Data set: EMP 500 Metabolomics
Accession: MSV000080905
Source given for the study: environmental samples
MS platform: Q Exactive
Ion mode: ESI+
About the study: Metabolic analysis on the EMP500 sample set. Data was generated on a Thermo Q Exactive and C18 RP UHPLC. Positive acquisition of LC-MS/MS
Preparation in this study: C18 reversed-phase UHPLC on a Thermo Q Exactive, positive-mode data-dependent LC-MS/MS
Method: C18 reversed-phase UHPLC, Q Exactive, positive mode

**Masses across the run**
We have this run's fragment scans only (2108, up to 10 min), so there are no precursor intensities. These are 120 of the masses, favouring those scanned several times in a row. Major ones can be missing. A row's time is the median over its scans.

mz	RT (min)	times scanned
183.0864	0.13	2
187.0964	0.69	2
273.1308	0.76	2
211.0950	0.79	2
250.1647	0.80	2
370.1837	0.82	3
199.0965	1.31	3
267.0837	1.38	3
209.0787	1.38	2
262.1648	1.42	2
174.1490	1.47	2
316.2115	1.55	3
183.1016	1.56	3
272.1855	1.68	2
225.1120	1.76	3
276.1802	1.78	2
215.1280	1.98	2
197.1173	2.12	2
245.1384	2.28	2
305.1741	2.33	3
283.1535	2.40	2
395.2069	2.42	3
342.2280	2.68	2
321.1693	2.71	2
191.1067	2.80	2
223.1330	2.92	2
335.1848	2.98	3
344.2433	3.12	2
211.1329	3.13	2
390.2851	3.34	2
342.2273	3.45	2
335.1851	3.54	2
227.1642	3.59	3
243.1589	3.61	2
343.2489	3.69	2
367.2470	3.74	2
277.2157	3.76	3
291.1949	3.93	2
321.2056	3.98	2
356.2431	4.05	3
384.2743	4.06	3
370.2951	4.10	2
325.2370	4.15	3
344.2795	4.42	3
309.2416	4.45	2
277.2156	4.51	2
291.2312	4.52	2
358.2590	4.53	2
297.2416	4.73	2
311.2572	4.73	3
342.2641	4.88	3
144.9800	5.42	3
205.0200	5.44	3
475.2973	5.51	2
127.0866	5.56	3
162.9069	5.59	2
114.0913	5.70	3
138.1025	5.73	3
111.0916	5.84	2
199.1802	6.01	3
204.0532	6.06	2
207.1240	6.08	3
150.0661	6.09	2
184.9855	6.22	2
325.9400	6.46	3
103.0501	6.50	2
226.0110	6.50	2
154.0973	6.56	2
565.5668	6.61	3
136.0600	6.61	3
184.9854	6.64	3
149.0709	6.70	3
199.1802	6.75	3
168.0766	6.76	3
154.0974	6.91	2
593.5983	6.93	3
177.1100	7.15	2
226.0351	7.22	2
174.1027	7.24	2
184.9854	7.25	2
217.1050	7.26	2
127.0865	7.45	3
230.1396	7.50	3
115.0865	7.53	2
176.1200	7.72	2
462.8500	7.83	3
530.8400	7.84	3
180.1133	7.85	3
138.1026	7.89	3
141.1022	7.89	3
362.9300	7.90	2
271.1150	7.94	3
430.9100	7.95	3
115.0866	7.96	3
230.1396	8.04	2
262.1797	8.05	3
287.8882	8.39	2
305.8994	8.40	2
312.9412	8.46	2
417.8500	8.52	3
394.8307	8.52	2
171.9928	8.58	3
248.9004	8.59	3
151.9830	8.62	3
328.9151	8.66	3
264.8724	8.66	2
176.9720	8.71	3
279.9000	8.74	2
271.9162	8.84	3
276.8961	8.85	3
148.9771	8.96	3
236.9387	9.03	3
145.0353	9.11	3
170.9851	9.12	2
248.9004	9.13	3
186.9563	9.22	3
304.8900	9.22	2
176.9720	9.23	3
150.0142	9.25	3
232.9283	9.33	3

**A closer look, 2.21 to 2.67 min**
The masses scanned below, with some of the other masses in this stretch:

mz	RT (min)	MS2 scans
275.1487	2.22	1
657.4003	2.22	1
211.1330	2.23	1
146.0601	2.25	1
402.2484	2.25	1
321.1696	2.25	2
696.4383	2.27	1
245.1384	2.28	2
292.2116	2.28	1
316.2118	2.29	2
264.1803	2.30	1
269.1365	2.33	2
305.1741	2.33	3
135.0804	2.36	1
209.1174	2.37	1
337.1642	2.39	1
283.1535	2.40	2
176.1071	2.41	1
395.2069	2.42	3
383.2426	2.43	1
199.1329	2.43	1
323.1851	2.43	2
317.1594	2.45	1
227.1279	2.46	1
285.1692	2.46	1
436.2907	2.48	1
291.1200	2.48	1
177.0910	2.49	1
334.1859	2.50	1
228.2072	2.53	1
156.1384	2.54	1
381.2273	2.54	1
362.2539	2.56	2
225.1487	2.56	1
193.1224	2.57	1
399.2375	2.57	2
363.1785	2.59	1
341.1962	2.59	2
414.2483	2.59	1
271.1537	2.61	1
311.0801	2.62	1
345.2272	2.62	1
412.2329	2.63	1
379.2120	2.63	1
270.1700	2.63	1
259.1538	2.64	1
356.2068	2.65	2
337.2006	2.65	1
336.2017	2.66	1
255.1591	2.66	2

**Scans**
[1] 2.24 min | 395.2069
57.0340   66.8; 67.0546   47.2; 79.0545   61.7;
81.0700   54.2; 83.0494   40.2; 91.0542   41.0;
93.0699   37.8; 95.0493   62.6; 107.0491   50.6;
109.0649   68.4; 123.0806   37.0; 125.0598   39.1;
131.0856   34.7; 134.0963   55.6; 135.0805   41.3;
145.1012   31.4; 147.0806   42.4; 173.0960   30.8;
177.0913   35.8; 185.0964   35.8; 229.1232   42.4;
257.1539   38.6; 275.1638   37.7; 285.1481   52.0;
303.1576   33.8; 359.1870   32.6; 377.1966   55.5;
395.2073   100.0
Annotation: Best ion formula, uncertain: C21H31O7+. Estimated probability 0.65.
Fragment ions:
  395.2073 precursor
  377.1966 C21H29O6+
  359.1870 C21H27O5+
  303.1576 C18H23O4+
  285.1481 C18H21O3+
  275.1638 C17H23O3+
  257.1539 C17H21O2+
  229.1232 C15H17O2+
  185.0964 C13H13O+
  177.0913 C11H13O2+
  173.0960 C12H13O+
  147.0806 C10H11O+
  145.1012 C11H13+
  135.0805 C9H11O+
  131.0856 C10H11+
  125.0598 C7H9O2+
  123.0806 C8H11O+
  109.0649 C7H9O+
  107.0491 C7H7O+
  95.0493 C6H7O+
  93.0699 C7H9+
  91.0542 C7H7+
  83.0494 C5H7O+
  81.0700 C6H9+
  79.0545 C6H7+
  67.0546 C5H7+
  57.0340 C3H5O+

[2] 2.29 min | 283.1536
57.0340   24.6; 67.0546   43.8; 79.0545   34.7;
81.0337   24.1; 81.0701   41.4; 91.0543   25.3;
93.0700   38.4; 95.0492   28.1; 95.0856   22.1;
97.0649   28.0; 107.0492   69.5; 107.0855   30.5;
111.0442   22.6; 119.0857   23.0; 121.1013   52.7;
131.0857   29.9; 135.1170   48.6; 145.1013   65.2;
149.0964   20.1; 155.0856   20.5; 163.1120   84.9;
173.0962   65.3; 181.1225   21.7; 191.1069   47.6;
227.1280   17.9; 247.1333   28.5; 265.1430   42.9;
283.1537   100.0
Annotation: Level 3: related to the [M+H-H2O]+ ion of Dihydroartemisinin, CC1CCC2C(C)C(O)OC3OC4(C)CCC1C32OO4, with +O (+15.9949 Da). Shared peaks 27, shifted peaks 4. That gives C15H23O5+. The formula is firmer than the structure.
Fragment ions:
  283.1537 precursor
  265.1430 C15H21O4+
  247.1333 C15H19O3+
  191.1069 C12H15O2+
  173.0962 C12H13O+
  163.1120 C11H15O+
  149.0964 C10H13O+
  145.1013 C11H13+
  135.1170 C10H15+
  131.0857 C10H11+
  121.1013 C9H13+
  119.0857 C9H11+
  111.0442 C6H7O2+
  107.0855 C8H11+
  107.0492 C7H7O+
  97.0649 C6H9O+
  95.0856 C7H11+
  95.0492 C6H7O+
  93.0700 C7H9+
  91.0543 C7H7+
  81.0701 C6H9+
  79.0545 C6H7+
  67.0546 C5H7+

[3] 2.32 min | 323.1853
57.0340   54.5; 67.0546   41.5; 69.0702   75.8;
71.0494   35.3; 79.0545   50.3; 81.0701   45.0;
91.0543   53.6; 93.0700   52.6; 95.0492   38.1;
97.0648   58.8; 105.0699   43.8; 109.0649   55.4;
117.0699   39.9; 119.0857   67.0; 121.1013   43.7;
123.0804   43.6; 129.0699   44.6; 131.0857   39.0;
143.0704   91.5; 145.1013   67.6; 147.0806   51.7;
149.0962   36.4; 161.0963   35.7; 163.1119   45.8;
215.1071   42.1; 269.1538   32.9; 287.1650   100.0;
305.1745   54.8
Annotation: C18H27O5+; most likely C18H26O5 as [M+H]+. No structure assigned. Estimated probability 0.72.
Fragment ions:
  305.1745 C18H25O4+
  287.1650 C18H23O3+
  269.1538 C18H21O2+
  163.1119 C11H15O+
  161.0963 C11H13O+
  149.0962 C10H13O+
  147.0806 C10H11O+
  145.1013 C11H13+
  143.0704 C7H11O3+
  131.0857 C10H11+
  129.0699 C10H9+
  123.0804 C8H11O+
  121.1013 C9H13+
  119.0857 C9H11+
  117.0699 C9H9+
  109.0649 C7H9O+
  105.0699 C8H9+
  97.0648 C6H9O+
  95.0492 C6H7O+
  93.0700 C7H9+
  91.0543 C7H7+
  81.0701 C6H9+
  79.0545 C6H7+
  71.0494 C4H7O+
  69.0702 C5H9+
  67.0546 C5H7+
  57.0340 C3H5O+

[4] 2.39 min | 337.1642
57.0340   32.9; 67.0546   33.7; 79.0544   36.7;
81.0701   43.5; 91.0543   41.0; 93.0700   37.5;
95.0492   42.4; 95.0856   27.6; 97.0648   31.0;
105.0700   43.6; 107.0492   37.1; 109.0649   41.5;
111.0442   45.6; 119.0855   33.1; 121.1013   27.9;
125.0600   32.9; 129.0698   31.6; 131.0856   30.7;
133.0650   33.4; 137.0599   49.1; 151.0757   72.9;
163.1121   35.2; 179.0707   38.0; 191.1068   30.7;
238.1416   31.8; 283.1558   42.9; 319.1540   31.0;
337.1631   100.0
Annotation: The ion is C18H25O6+. Estimated probability 0.99.
Fragment ions:
  337.1631 precursor
  319.1540 C18H23O5+
  283.1558 C15H23O5+
  191.1068 C12H15O2+
  179.0707 C10H11O3+
  163.1121 C11H15O+
  151.0757 C9H11O2+
  137.0599 C8H9O2+
  133.0650 C9H9O+
  131.0856 C10H11+
  129.0698 C10H9+
  125.0600 C7H9O2+
  121.1013 C9H13+
  119.0855 C9H11+
  111.0442 C6H7O2+
  109.0649 C7H9O+
  107.0492 C7H7O+
  105.0700 C8H9+
  97.0648 C6H9O+
  95.0856 C7H11+
  95.0492 C6H7O+
  93.0700 C7H9+
  91.0543 C7H7+
  81.0701 C6H9+
  79.0544 C6H7+
  67.0546 C5H7+
  57.0340 C3H5O+

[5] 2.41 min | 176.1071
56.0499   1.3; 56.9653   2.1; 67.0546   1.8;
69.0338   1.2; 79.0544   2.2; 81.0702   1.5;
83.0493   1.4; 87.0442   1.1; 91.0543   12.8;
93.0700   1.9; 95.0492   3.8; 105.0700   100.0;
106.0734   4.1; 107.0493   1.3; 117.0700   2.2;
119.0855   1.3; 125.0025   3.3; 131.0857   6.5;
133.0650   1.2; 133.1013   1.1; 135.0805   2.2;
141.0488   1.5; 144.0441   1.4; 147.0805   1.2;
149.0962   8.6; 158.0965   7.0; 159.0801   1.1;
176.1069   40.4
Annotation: The ion is C11H14NO+. Estimated probability 1.00.
Fragment ions:
  176.1069 precursor
  158.0965 C11H12N+
  149.0962 C10H13O+
  131.0857 C10H11+
  105.0700 C8H9+
  91.0543 C7H7+

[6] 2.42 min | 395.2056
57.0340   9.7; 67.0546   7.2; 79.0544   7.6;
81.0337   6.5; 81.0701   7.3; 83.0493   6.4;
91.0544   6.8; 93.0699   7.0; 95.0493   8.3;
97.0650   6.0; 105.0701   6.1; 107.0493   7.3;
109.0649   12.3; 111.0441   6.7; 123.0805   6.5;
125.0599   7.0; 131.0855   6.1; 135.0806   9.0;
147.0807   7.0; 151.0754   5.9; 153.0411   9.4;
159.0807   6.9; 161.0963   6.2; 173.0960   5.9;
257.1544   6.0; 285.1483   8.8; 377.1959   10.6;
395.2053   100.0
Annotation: Best ion formula, uncertain: C21H31O7+. Estimated probability 0.65.
Fragment ions:
  395.2053 precursor
  377.1959 C21H29O6+
  285.1483 C18H21O3+
  257.1544 C17H21O2+
  173.0960 C12H13O+
  161.0963 C11H13O+
  159.0807 C11H11O+
  151.0754 C9H11O2+
  147.0807 C10H11O+
  135.0806 C9H11O+
  131.0855 C10H11+
  125.0599 C7H9O2+
  123.0805 C8H11O+
  111.0441 C6H7O2+
  109.0649 C7H9O+
  107.0493 C7H7O+
  105.0701 C8H9+
  97.0650 C6H9O+
  95.0493 C6H7O+
  93.0699 C7H9+
  91.0544 C7H7+
  83.0493 C5H7O+
  81.0701 C6H9+
  81.0337 C5H5O+
  79.0544 C6H7+
  67.0546 C5H7+
  57.0340 C3H5O+

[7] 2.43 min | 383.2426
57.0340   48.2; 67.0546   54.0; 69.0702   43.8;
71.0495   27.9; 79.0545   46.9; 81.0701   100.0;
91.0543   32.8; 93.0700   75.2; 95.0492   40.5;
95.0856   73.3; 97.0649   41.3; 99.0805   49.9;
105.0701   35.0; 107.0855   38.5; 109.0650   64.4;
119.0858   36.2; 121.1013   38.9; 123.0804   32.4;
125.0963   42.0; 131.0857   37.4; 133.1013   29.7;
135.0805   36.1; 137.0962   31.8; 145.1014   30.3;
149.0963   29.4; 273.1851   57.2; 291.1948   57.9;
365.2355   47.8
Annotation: Level 3: related to the [M+H]+ ion of 5-(4-acetyloxy-3-hydroxy-2,5,5,8a-tetramethyl-3,4,4a,6,7,8-hexahydronaphthalen-1-yl)-3-methylpentanoic acid, CC(=O)OC1C(O)C(C)=C(CCC(C)CC(=O)O)C2(C)CCCC(C)(C)C12, with +O -CH2 (+1.9793 Da). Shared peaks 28, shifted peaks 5. That gives C21H34O6 ([M+H]+). The scaffold is a hypothesis.
Fragment ions:
  149.0963 C10H13O+
  145.1014 C11H13+
  137.0962 C9H13O+
  135.0805 C9H11O+
  133.1013 C10H13+
  131.0857 C10H11+
  125.0963 C8H13O+
  123.0804 C8H11O+
  121.1013 C9H13+
  119.0858 C9H11+
  109.0650 C7H9O+
  107.0855 C8H11+
  105.0701 C8H9+
  97.0649 C6H9O+
  95.0856 C7H11+
  95.0492 C6H7O+
  93.0700 C7H9+
  91.0543 C7H7+
  81.0701 C6H9+
  79.0545 C6H7+
  71.0495 C4H7O+
  69.0702 C5H9+
  67.0546 C5H7+
  57.0340 C3H5O+

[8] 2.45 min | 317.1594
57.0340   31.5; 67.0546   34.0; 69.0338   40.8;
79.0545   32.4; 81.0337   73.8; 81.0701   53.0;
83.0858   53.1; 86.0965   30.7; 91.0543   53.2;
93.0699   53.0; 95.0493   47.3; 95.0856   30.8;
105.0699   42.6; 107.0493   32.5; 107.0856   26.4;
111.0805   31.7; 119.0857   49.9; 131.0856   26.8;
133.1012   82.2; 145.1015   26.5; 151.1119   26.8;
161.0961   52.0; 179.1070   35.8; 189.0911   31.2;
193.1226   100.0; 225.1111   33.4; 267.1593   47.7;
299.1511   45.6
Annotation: Small ions: 133.1012 C10H13+, 119.0857 C9H11+, 107.0856 C8H11+, 105.0699 C8H9+, 95.0856 C7H11+, 93.0699 C7H9+, 91.0543 C7H7+, 86.0965 C5H12N+, 83.0858 C6H11+, 81.0701 C6H9+, 79.0545 C6H7+, 69.0338 C4H5O+, 67.0546 C5H7+, 57.0340 C3H5O+. Commonly read as 91.0543 (benzyl or tropylium), 86.0965 (leucine or isoleucine immonium), though other structures fit.

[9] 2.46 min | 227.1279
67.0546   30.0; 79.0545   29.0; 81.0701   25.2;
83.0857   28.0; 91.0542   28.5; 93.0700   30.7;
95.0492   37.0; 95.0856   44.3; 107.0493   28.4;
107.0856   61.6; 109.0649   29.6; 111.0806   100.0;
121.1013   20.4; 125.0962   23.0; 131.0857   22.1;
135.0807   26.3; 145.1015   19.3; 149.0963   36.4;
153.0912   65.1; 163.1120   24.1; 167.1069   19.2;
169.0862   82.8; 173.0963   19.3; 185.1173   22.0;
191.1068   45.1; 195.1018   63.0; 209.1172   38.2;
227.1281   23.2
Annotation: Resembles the [M+H]+ spectrum of Methyl jasmonate (CCC=CCC1C(=O)CCC1CC(=O)OC, m/z 225.1485); the precursor differs by +O -CH2. (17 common, 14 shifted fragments) That gives C12H18O4 ([M+H]+). The link is tentative.
Fragment ions:
  227.1281 precursor
  209.1172 C12H17O3+
  195.1018 C11H15O3+
  191.1068 C12H15O2+
  169.0862 C9H13O3+
  167.1069 C10H15O2+
  163.1120 C11H15O+
  153.0912 C9H13O2+
  149.0963 C10H13O+
  135.0807 C9H11O+
  131.0857 C10H11+
  125.0962 C8H13O+
  121.1013 C9H13+
  111.0806 C7H11O+
  109.0649 C7H9O+
  107.0856 C8H11+
  107.0493 C7H7O+
  95.0856 C7H11+
  95.0492 C6H7O+
  93.0700 C7H9+
  91.0542 C7H7+
  83.0857 C6H11+
  81.0701 C6H9+
  79.0545 C6H7+
  67.0546 C5H7+

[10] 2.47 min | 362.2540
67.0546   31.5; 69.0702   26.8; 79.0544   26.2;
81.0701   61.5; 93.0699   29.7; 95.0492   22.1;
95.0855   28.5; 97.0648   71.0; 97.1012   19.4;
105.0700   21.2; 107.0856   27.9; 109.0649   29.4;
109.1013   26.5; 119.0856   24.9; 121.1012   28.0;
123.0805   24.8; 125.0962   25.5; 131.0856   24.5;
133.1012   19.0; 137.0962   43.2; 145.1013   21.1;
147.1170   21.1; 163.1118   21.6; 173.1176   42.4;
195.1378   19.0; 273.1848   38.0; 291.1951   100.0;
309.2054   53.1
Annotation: C18H36NO6+; most likely C18H32O6 as [M+NH4]+. No structure assigned. Estimated probability 0.97.
Possible structures for C18H32O6 [M+NH4]+ (probability):
  delta14-10-PhytoF, CCC(O)C=CC1OC(C(O)CCCCCCCC(=O)O)CC1O (0.13)
  delta14-9-PhytoF, CCC(O)C=CC(O)C1CC(O)C(CCCCCCCC(=O)O)O1 (0.09)
  delta10-13-PhytoF, CCC1OC(C(O)C=CC(O)CCCCCCCC(=O)O)CC1O (0.04)
  FA 18:2+4O, CCC(O)C1CC(O)C(C=CC(O)CCCCCCCC(=O)O)O1 (0.04)
  something else (0.70)
Fragment ions:
  309.2054 C18H29O4+
  291.1951 C18H27O3+
  273.1848 C18H25O2+
  195.1378 C12H19O2+
  173.1176 C9H17O3+
  163.1118 C11H15O+
  147.1170 C11H15+
  145.1013 C11H13+
  137.0962 C9H13O+
  133.1012 C10H13+
  131.0856 C10H11+
  125.0962 C8H13O+
  123.0805 C8H11O+
  121.1012 C9H13+
  119.0856 C9H11+
  109.1013 C8H13+
  109.0649 C7H9O+
  107.0856 C8H11+
  105.0700 C8H9+
  97.1012 C7H13+
  97.0648 C6H9O+
  95.0855 C7H11+
  95.0492 C6H7O+
  93.0699 C7H9+
  81.0701 C6H9+
  79.0544 C6H7+
  69.0702 C5H9+
  67.0546 C5H7+

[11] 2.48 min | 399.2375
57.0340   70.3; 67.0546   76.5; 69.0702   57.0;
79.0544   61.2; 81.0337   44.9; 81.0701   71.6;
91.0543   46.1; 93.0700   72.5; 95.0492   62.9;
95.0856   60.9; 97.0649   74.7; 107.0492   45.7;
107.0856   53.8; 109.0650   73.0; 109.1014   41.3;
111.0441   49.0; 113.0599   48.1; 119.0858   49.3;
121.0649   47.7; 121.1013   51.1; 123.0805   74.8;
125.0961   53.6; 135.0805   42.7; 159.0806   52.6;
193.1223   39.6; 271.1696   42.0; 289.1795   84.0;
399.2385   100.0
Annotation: C21H35O7+; most likely C21H34O7 as [M+H]+. No structure assigned. Estimated probability 0.71.
Fragment ions:
  399.2385 precursor
  289.1795 C18H25O3+
  271.1696 C18H23O2+
  193.1223 C12H17O2+
  159.0806 C11H11O+
  135.0805 C9H11O+
  125.0961 C8H13O+
  123.0805 C8H11O+
  121.1013 C9H13+
  121.0649 C8H9O+
  119.0858 C9H11+
  113.0599 C6H9O2+
  111.0441 C6H7O2+
  109.1014 C8H13+
  109.0650 C7H9O+
  107.0856 C8H11+
  107.0492 C7H7O+
  97.0649 C6H9O+
  95.0856 C7H11+
  95.0492 C6H7O+
  93.0700 C7H9+
  91.0543 C7H7+
  81.0701 C6H9+
  81.0337 C5H5O+
  79.0544 C6H7+
  69.0702 C5H9+
  67.0546 C5H7+
  57.0340 C3H5O+

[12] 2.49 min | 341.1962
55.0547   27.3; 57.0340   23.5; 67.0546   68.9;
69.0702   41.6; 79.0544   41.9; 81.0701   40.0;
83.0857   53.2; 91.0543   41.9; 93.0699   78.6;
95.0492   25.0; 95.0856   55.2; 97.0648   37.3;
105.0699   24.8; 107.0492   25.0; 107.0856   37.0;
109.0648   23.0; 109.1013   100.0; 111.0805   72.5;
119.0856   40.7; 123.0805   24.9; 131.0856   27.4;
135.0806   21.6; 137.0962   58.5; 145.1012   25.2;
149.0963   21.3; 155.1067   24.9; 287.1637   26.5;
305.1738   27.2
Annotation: C18H29O6+; most likely C18H28O6 as [M+H]+. No structure assigned. Estimated probability 0.74.
Fragment ions:
  305.1738 C18H25O4+
  287.1637 C18H23O3+
  155.1067 C9H15O2+
  149.0963 C10H13O+
  145.1012 C11H13+
  137.0962 C9H13O+
  135.0806 C9H11O+
  131.0856 C10H11+
  123.0805 C8H11O+
  119.0856 C9H11+
  111.0805 C7H11O+
  109.1013 C8H13+
  109.0648 C7H9O+
  107.0856 C8H11+
  107.0492 C7H7O+
  105.0699 C8H9+
  97.0648 C6H9O+
  95.0856 C7H11+
  95.0492 C6H7O+
  93.0699 C7H9+
  91.0543 C7H7+
  83.0857 C6H11+
  81.0701 C6H9+
  79.0544 C6H7+
  69.0702 C5H9+
  67.0546 C5H7+
  57.0340 C3H5O+
  55.0547 C4H7+

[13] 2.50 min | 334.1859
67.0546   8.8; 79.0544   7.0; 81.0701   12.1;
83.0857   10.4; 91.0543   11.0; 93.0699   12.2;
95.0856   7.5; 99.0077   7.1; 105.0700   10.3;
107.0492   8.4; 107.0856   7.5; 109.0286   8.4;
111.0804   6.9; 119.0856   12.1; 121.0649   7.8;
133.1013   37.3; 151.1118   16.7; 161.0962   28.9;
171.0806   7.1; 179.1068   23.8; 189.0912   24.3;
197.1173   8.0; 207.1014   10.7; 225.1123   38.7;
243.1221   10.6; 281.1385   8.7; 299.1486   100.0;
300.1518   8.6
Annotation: Tentatively the lipid MG 12:3;O3 (C15H24O7, [M+NH4]+). Estimated probability 0.78.
Fragment ions:
  299.1486 C15H23O6+
  281.1385 C15H21O5+
  243.1221 C12H19O5+
  225.1123 C12H17O4+
  207.1014 C12H15O3+
  197.1173 C11H17O3+
  189.0912 C12H13O2+
  179.1068 C11H15O2+
  171.0806 C12H11O+
  161.0962 C11H13O+
  151.1118 C10H15O+
  133.1013 C10H13+
  121.0649 C8H9O+
  119.0856 C9H11+
  111.0804 C7H11O+
  109.0286 C6H5O2+
  107.0856 C8H11+
  107.0492 C7H7O+
  105.0700 C8H9+
  99.0077 C4H3O3+
  95.0856 C7H11+
  93.0699 C7H9+
  91.0543 C7H7+
  83.0857 C6H11+
  81.0701 C6H9+
  79.0544 C6H7+
  67.0546 C5H7+

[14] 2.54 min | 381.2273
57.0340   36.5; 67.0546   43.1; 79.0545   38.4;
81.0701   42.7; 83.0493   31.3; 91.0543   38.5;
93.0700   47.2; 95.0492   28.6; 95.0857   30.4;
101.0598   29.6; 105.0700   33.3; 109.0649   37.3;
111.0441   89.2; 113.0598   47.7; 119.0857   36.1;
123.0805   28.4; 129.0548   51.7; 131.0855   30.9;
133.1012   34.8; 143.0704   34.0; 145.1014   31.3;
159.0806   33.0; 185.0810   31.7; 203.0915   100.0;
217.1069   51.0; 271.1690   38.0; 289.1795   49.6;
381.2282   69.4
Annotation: Comes out with scan 11, and together they fit one molecule, C21H34O7, as [M+H]+ there and [M+H-H2O]+ here. So this ion is probably C21H33O6+.
Fragment ions:
  381.2282 precursor
  289.1795 C18H25O3+
  271.1690 C18H23O2+
  217.1069 C10H17O5+
  203.0915 C9H15O5+
  185.0810 C9H13O4+
  159.0806 C11H11O+
  145.1014 C11H13+
  143.0704 C7H11O3+
  133.1012 C10H13+
  131.0855 C10H11+
  129.0548 C6H9O3+
  123.0805 C8H11O+
  119.0857 C9H11+
  113.0598 C6H9O2+
  111.0441 C6H7O2+
  109.0649 C7H9O+
  105.0700 C8H9+
  101.0598 C5H9O2+
  95.0857 C7H11+
  95.0492 C6H7O+
  93.0700 C7H9+
  91.0543 C7H7+
  83.0493 C5H7O+
  81.0701 C6H9+
  79.0545 C6H7+
  67.0546 C5H7+
  57.0340 C3H5O+

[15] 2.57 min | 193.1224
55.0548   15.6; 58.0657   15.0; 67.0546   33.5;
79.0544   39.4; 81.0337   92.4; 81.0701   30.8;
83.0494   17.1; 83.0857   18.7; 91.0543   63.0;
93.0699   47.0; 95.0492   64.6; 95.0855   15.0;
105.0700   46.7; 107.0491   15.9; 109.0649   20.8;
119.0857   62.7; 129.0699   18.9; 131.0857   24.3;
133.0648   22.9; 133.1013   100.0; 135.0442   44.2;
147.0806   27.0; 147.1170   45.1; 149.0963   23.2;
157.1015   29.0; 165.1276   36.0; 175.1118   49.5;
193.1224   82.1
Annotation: The ion is C12H17O2+. This scan alone may not settle the call. Estimated probability 0.98.
Fragment ions:
  193.1224 precursor
  175.1118 C12H15O+
  165.1276 C11H17O+
  157.1015 C12H13+
  149.0963 C10H13O+
  147.1170 C11H15+
  147.0806 C10H11O+
  135.0442 C8H7O2+
  133.1013 C10H13+
  133.0648 C9H9O+
  131.0857 C10H11+
  129.0699 C10H9+
  119.0857 C9H11+
  109.0649 C7H9O+
  107.0491 C7H7O+
  105.0700 C8H9+
  95.0855 C7H11+
  95.0492 C6H7O+
  93.0699 C7H9+
  91.0543 C7H7+
  83.0857 C6H11+
  83.0494 C5H7O+
  81.0701 C6H9+
  81.0337 C5H5O+
  79.0544 C6H7+
  67.0546 C5H7+
  55.0548 C4H7+

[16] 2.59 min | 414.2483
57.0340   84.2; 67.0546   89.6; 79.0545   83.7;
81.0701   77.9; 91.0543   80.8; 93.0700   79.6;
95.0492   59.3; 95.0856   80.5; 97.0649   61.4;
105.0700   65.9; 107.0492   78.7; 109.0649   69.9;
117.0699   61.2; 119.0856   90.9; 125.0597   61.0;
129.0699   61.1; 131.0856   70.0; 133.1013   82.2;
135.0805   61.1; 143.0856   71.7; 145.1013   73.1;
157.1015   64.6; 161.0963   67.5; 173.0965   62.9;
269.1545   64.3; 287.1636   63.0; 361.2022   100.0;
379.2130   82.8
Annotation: The ion is C21H36NO7+. Estimated probability 0.91.
Fragment ions:
  379.2130 C21H31O6+
  361.2022 C21H29O5+
  287.1636 C18H23O3+
  269.1545 C18H21O2+
  173.0965 C12H13O+
  161.0963 C11H13O+
  157.1015 C12H13+
  145.1013 C11H13+
  143.0856 C11H11+
  135.0805 C9H11O+
  133.1013 C10H13+
  131.0856 C10H11+
  129.0699 C10H9+
  125.0597 C7H9O2+
  119.0856 C9H11+
  117.0699 C9H9+
  109.0649 C7H9O+
  107.0492 C7H7O+
  105.0700 C8H9+
  97.0649 C6H9O+
  95.0856 C7H11+
  95.0492 C6H7O+
  93.0700 C7H9+
  91.0543 C7H7+
  81.0701 C6H9+
  79.0545 C6H7+
  67.0546 C5H7+
  57.0340 C3H5O+

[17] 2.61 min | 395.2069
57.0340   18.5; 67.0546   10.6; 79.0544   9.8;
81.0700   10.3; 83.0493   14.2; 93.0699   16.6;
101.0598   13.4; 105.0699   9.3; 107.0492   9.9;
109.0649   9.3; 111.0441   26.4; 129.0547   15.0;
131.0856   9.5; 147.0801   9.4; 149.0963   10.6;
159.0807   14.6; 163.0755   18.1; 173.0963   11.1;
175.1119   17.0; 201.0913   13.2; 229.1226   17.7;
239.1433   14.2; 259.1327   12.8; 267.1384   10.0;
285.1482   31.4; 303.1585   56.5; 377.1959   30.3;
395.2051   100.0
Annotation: Best ion formula, uncertain: C21H31O7+. Estimated probability 0.57.
Fragment ions:
  395.2051 precursor
  377.1959 C21H29O6+
  303.1585 C18H23O4+
  285.1482 C18H21O3+
  267.1384 C18H19O2+
  259.1327 C16H19O3+
  229.1226 C15H17O2+
  201.0913 C13H13O2+
  175.1119 C12H15O+
  173.0963 C12H13O+
  163.0755 C10H11O2+
  159.0807 C11H11O+
  149.0963 C10H13O+
  147.0801 C10H11O+
  131.0856 C10H11+
  129.0547 C6H9O3+
  111.0441 C6H7O2+
  109.0649 C7H9O+
  107.0492 C7H7O+
  105.0699 C8H9+
  101.0598 C5H9O2+
  93.0699 C7H9+
  83.0493 C5H7O+
  81.0700 C6H9+
  79.0544 C6H7+
  67.0546 C5H7+
  57.0340 C3H5O+

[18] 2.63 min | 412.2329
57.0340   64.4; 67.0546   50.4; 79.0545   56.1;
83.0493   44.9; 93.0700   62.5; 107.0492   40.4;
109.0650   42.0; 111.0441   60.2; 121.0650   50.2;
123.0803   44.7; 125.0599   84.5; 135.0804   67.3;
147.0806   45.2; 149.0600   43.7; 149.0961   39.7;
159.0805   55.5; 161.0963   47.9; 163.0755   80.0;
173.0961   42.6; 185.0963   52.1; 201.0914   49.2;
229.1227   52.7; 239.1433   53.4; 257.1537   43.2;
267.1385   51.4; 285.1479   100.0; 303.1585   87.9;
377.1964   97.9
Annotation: Best ion formula, uncertain: C21H34NO7+. Estimated probability 0.59.
Fragment ions:
  377.1964 C21H29O6+
  303.1585 C18H23O4+
  285.1479 C18H21O3+
  267.1385 C18H19O2+
  201.0914 C13H13O2+
  185.0963 C13H13O+
  173.0961 C12H13O+
  163.0755 C10H11O2+
  161.0963 C11H13O+
  159.0805 C11H11O+
  149.0961 C10H13O+
  149.0600 C9H9O2+
  147.0806 C10H11O+
  135.0804 C9H11O+
  125.0599 C7H9O2+
  123.0803 C8H11O+
  121.0650 C8H9O+
  111.0441 C6H7O2+
  109.0650 C7H9O+
  107.0492 C7H7O+
  93.0700 C7H9+
  83.0493 C5H7O+
  79.0545 C6H7+
  67.0546 C5H7+
  57.0340 C3H5O+

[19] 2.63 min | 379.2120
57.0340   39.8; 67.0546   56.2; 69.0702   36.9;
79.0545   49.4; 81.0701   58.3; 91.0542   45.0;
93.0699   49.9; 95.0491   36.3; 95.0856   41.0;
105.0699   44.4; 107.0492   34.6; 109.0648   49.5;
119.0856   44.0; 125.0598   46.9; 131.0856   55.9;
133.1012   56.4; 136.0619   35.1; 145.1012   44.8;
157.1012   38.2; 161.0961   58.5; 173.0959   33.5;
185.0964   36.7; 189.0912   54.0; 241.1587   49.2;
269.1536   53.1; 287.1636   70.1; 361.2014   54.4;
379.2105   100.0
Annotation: C21H31O6+; most likely C21H30O6 as [M+H]+. No structure assigned. Estimated probability 0.84.
Fragment ions:
  379.2105 precursor
  361.2014 C21H29O5+
  287.1636 C18H23O3+
  269.1536 C18H21O2+
  241.1587 C17H21O+
  189.0912 C12H13O2+
  185.0964 C13H13O+
  173.0959 C12H13O+
  161.0961 C11H13O+
  157.1012 C12H13+
  145.1012 C11H13+
  133.1012 C10H13+
  131.0856 C10H11+
  125.0598 C7H9O2+
  119.0856 C9H11+
  109.0648 C7H9O+
  107.0492 C7H7O+
  105.0699 C8H9+
  95.0856 C7H11+
  95.0491 C6H7O+
  93.0699 C7H9+
  91.0542 C7H7+
  81.0701 C6H9+
  79.0545 C6H7+
  69.0702 C5H9+
  67.0546 C5H7+
  57.0340 C3H5O+

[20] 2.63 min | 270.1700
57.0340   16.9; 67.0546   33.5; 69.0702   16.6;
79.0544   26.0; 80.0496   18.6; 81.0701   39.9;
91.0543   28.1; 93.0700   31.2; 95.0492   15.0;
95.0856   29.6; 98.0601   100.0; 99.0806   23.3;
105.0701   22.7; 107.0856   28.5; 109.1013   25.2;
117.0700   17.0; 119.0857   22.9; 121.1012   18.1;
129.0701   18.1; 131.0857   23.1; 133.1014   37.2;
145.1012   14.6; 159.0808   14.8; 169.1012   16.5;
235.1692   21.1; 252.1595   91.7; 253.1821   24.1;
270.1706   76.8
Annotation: C14H24NO4+; most likely C14H23NO4 as [M+H]+. No structure assigned. Estimated probability 0.70.
Fragment ions:
  270.1706 precursor
  252.1595 C14H22NO3+
  169.1012 C13H13+
  159.0808 C11H11O+
  145.1012 C11H13+
  133.1014 C10H13+
  131.0857 C10H11+
  129.0701 C10H9+
  121.1012 C9H13+
  119.0857 C9H11+
  117.0700 C9H9+
  109.1013 C8H13+
  107.0856 C8H11+
  105.0701 C8H9+
  99.0806 C6H11O+
  98.0601 C5H8NO+
  95.0856 C7H11+
  95.0492 C6H7O+
  93.0700 C7H9+
  91.0543 C7H7+
  81.0701 C6H9+
  80.0496 C5H6N+
  79.0544 C6H7+
  69.0702 C5H9+
  67.0546 C5H7+
  57.0340 C3H5O+

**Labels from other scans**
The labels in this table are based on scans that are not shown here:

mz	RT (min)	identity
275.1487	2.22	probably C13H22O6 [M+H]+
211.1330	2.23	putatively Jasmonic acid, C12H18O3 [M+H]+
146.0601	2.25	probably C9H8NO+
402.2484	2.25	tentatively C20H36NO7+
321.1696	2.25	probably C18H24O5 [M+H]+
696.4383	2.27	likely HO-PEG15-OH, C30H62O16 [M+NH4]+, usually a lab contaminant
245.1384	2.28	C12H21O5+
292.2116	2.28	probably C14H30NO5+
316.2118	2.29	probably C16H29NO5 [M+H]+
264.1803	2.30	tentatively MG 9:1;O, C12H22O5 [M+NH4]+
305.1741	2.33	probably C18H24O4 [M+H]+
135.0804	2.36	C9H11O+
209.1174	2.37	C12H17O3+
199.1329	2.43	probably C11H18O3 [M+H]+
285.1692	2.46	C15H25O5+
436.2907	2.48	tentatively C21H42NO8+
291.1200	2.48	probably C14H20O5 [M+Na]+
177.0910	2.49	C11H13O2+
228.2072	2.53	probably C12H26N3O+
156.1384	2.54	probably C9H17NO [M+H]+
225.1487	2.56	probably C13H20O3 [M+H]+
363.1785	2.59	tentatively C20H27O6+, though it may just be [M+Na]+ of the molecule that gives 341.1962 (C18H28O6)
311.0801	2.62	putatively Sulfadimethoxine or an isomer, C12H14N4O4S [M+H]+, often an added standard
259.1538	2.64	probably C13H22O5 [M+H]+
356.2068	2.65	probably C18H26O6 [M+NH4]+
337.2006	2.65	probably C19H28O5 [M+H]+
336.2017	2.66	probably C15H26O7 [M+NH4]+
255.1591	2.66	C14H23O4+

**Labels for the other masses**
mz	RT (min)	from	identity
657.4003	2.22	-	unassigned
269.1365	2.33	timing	probably [M+Na]+ of the molecule that gives 264.1803 (tentatively MG 9:1;O)
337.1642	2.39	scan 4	C18H25O6+
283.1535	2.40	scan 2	C15H23O5+
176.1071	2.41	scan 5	C11H14NO+
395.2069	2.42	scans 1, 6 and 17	tentatively C21H31O7+
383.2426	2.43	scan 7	probably C21H34O6 [M+H]+
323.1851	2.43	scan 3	probably C18H26O5 [M+H]+
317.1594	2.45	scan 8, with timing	probably [M+H]+ of the molecule that gives 334.1859 (tentatively MG 12:3;O3)
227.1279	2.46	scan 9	probably C12H18O4 [M+H]+
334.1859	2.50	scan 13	tentatively MG 12:3;O3, C15H24O7 [M+NH4]+
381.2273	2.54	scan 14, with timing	probably [M+H-H2O]+ of the molecule that gives 399.2375 (C21H34O7)
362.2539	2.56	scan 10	probably C18H32O6 [M+NH4]+
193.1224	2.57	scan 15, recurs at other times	probably C12H17O2+ (perhaps background, or a peak's tail)
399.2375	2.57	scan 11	probably C21H34O7 [M+H]+
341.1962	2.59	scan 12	probably C18H28O6 [M+H]+
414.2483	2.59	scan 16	C21H36NO7+
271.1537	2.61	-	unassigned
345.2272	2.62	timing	probably [M+H]+ of the molecule that gives 362.2539 (C18H32O6)
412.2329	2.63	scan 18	tentatively C21H34NO7+
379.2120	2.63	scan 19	probably C21H30O6 [M+H]+
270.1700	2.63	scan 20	probably C14H23NO4 [M+H]+

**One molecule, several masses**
- At 2.30 min, 2 masses probably come from one molecule, tentatively MG 9:1;O (C12H22O5): 264.1803 [M+NH4]+ and 269.1365 [M+Na]+.
- At 2.50 min, 2 masses probably come from one molecule, tentatively MG 12:3;O3 (C15H24O7): 334.1859 [M+NH4]+ and 317.1594 [M+H]+.
- At 2.56 min, 2 masses probably come from one molecule, C18H32O6: 362.2539 [M+NH4]+ and 345.2272 [M+H]+.
- At 2.57 min, 2 masses probably come from one molecule, C21H34O7: 399.2375 [M+H]+ and 381.2273 [M+H-H2O]+.